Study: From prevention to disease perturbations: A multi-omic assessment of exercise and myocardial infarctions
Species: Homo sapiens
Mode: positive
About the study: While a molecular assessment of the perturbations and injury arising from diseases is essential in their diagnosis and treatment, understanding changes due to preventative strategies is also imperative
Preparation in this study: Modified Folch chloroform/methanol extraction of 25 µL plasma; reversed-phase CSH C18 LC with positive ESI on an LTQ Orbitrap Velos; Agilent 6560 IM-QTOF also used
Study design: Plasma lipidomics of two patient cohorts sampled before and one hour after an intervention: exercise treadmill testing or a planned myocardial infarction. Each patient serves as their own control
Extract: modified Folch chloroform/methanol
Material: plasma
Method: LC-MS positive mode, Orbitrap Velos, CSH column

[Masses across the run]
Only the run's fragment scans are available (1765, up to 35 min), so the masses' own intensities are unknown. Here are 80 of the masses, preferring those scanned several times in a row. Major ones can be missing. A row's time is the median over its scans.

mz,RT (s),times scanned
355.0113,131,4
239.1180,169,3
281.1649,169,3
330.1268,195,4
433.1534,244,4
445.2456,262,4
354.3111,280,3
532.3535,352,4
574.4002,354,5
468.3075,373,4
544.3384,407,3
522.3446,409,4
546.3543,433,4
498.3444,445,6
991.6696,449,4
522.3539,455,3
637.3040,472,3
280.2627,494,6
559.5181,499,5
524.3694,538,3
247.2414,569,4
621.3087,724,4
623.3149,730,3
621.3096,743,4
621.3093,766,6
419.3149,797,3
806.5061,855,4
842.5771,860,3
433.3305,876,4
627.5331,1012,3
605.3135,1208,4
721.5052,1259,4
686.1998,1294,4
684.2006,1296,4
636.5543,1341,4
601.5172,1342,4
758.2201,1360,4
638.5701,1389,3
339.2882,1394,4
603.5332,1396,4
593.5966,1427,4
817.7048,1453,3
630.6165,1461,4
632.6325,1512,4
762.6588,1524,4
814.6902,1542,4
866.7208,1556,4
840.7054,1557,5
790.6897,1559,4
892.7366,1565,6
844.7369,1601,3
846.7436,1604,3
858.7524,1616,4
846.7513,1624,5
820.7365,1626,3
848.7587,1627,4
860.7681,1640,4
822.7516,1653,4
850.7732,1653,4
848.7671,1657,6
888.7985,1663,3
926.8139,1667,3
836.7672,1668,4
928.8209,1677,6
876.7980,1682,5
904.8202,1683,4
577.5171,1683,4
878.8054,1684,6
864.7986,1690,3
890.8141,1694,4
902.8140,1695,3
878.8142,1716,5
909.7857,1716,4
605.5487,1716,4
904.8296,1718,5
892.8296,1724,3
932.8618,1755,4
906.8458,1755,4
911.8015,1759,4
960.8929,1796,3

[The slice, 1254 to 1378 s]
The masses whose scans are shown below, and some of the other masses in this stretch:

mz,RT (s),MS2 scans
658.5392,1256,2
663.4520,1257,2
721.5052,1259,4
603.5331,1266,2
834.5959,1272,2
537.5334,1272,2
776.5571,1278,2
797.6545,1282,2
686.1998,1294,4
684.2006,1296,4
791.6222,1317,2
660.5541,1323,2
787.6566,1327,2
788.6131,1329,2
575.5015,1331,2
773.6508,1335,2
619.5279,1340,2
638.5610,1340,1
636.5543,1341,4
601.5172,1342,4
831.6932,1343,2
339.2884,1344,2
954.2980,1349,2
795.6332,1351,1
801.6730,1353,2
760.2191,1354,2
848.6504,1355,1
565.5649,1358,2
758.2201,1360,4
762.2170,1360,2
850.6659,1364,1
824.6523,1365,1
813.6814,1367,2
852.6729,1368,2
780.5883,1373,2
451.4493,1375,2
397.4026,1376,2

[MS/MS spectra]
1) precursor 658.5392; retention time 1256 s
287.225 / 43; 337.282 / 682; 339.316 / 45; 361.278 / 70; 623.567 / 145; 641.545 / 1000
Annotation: Ion formula probably C41H72NO5+. This scan alone may not settle the call. Some main peaks are unassigned, so the spectrum may be mixed.

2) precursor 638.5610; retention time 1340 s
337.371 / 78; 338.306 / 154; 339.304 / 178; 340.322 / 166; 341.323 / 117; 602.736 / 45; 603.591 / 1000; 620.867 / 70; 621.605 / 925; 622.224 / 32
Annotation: Ion formula probably C39H74NO5+. What was isolated is the M+2 isotope of that ion.

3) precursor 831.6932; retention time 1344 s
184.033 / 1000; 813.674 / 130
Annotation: Ion formula probably C47H96N2O7P+. This scan alone may not settle the call.

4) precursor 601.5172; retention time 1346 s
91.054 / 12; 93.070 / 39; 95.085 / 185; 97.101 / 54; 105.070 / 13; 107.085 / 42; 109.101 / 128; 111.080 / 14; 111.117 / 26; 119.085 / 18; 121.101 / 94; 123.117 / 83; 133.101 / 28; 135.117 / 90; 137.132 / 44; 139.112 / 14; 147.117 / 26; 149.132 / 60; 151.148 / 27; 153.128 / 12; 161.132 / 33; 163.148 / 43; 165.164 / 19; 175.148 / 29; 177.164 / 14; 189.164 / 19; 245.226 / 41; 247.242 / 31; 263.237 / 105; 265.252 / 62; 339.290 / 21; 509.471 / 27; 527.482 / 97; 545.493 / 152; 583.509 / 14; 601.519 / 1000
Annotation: Ion formula probably C39H69O4+. Confidence 0.85.
Fragment ions:
601.519 = C39H69O4+ (precursor)
583.509 = C39H67O3+ (loss of H2O)
545.493 = C36H65O3+ (loss of C3H4O)
527.482 = C36H63O2+ (loss of C3H6O2)
509.471 = C36H61O+ (loss of C3H8O3)
339.290 = C21H39O3+
265.252 = C18H33O+
263.237 = C18H31O+
247.242 = C18H31+
245.226 = C18H29+
189.164 = C14H21+
177.164 = C13H21+
175.148 = C13H19+
165.164 = C12H21+
163.148 = C12H19+
161.132 = C12H17+
153.128 = C10H17O+
151.148 = C11H19+
149.132 = C11H17+
147.117 = C11H15+
139.112 = C9H15O+
137.132 = C10H17+
135.117 = C10H15+
133.101 = C10H13+
123.117 = C9H15+
121.101 = C9H13+
119.085 = C9H11+
111.117 = C8H15+
111.080 = C7H11O+
109.101 = C8H13+
107.085 = C8H11+
105.070 = C8H9+
97.101 = C7H13+
95.085 = C7H11+
93.070 = C7H9+
91.054 = C7H7+

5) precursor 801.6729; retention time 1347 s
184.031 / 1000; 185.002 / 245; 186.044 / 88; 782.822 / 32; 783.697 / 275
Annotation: Probably SM 41:2;O2, C46H91N2O6P, as [M+H]+. What was isolated is the M+2 isotope of that ion. Confidence 0.80.

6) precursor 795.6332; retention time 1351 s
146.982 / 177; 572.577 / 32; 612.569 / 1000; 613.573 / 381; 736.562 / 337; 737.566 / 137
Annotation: C44H89N2NaO6P+; most likely C44H89N2O6P as [M+Na]+. No structure assigned. Confidence 0.78. Likely class: Sphingolipids.
Fragment ions:
736.562 = C41H80NNaO6P+ (loss of C3H9N)
146.982 = C2H5NaO4P+

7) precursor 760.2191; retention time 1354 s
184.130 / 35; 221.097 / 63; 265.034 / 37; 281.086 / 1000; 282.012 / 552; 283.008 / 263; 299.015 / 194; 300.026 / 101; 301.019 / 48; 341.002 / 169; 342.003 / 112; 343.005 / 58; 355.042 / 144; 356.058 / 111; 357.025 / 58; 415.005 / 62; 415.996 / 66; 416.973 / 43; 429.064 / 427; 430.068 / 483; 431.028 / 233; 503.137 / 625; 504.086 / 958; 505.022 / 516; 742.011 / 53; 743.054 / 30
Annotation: Reads as siloxane background ion. This scan alone may not settle the call. Confidence 0.93.

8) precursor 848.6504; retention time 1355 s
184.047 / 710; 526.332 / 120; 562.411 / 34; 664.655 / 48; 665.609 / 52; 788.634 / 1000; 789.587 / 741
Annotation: Ion formula probably C50H91NO7P+. This scan alone may not settle the call.

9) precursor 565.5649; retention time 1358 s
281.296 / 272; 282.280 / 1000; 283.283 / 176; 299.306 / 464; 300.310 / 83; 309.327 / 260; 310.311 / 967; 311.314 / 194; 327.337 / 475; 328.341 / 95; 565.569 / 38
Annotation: [M+H]+ of C36H72N2O2; probably N-[2-(hexadecanoylamino)ethyl]octadecanamide, CCCCCCCCCCCCCCCCCC(=O)NCCNC(=O)CCCCCCCCCCCCCCC or a near isomer. Confidence 0.73. Likely class: Fatty Acyls.
Fragment ions:
565.569 = C36H73N2O2+ (precursor)
327.337 = C20H43N2O+
310.311 = C20H40NO+
309.327 = C20H41N2+
299.306 = C18H39N2O+
282.280 = C18H36NO+
281.296 = C18H37N2+

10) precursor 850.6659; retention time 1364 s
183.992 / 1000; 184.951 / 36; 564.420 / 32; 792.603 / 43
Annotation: Ion formula C50H93NO7P+; adduct and structure open. Confidence 0.93. Likely class: Glycerophospholipids. This scan alone may not settle the call.
Fragment ions:
183.992 = C7H5O4P+•

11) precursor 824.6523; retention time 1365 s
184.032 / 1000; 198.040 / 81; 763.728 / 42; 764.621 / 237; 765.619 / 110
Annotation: C48H91NO7P+; most likely C48H90NO7P as [M+H]+. No structure assigned. This scan alone may not settle the call. Confidence 0.78.

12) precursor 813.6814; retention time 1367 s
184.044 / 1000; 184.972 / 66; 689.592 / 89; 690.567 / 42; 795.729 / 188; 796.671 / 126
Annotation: Probably SM 42:2;O2, C47H93N2O6P, as [M+H]+. This scan alone may not settle the call. Confidence 0.81.
Fragment ions:
689.592 = C39H82N2O5P+ (loss of C8H12O)

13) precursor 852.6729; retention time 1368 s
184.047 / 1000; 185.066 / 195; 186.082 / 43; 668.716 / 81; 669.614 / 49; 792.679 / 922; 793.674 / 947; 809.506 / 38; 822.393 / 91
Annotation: Ion formula probably C50H93NO7P+. What was isolated is the M+2 isotope of that ion.

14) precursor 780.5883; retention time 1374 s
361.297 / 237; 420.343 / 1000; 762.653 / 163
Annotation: Ion formula probably C45H83NO7P+. This scan alone may not settle the call.

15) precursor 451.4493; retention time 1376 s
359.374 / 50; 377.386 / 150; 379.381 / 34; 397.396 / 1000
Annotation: Ion formula probably C30H59O2+. Another ion of the same compound would help confirm this. Some main peaks are unassigned, so the spectrum may be mixed.

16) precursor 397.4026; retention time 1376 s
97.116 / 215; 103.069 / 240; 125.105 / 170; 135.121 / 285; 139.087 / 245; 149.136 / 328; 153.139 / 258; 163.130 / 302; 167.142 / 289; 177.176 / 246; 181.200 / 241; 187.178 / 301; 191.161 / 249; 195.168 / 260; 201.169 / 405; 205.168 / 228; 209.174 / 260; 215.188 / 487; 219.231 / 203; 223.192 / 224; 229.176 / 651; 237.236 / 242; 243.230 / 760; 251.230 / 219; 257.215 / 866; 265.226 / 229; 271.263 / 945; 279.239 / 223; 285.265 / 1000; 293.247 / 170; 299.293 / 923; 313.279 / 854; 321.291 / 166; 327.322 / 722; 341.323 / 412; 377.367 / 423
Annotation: Ion formula probably C26H53O2+. Some main peaks are unassigned, so the spectrum may be mixed.

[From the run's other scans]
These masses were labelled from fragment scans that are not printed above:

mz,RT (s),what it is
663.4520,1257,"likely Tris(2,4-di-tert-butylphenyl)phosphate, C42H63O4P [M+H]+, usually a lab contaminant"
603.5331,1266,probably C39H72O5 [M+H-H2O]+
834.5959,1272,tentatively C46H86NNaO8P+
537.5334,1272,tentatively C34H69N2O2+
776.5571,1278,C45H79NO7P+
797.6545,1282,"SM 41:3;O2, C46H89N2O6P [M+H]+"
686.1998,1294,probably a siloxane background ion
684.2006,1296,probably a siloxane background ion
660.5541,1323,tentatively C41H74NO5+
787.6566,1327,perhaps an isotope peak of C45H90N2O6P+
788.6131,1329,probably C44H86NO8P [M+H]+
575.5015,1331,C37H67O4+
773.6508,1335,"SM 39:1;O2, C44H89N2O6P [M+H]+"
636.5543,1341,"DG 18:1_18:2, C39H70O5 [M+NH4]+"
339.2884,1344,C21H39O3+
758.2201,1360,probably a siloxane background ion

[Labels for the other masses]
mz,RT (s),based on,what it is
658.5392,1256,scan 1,tentatively C41H72NO5+ (the spectrum may be mixed)
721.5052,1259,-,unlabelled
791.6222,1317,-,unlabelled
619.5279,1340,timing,probably [M+H]+ of the molecule that gives 636.5543 (DG 18:1_18:2)
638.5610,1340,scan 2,perhaps an isotope peak of C39H74NO5+
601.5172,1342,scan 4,tentatively C39H69O4+
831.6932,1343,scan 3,tentatively C47H96N2O7P+
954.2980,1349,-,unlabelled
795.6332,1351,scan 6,probably C44H89N2O6P [M+Na]+
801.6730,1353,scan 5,perhaps an isotope peak of C46H92N2O6P+
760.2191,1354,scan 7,probably a siloxane background ion
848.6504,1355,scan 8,tentatively C50H91NO7P+
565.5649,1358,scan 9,"likely N-[2-(hexadecanoylamino)ethyl]octadecanamide or an isomer, C36H72N2O2 [M+H]+, usually a lab contaminant"
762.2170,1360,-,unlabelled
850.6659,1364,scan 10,probably C50H93NO7P+
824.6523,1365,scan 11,probably C48H90NO7P [M+H]+
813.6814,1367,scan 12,"likely SM 42:2;O2, C47H93N2O6P [M+H]+"
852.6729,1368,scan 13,perhaps an isotope peak of C50H93NO7P+
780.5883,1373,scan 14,tentatively C45H83NO7P+
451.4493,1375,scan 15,tentatively C30H59O2+ (the spectrum may be mixed)
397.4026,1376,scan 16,tentatively C26H53O2+ (the spectrum may be mixed)

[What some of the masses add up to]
- At 1341 s, 2 masses probably come from one molecule, DG 18:1_18:2 (C39H70O5): 636.5543 [M+NH4]+ and 619.5279 [M+H]+.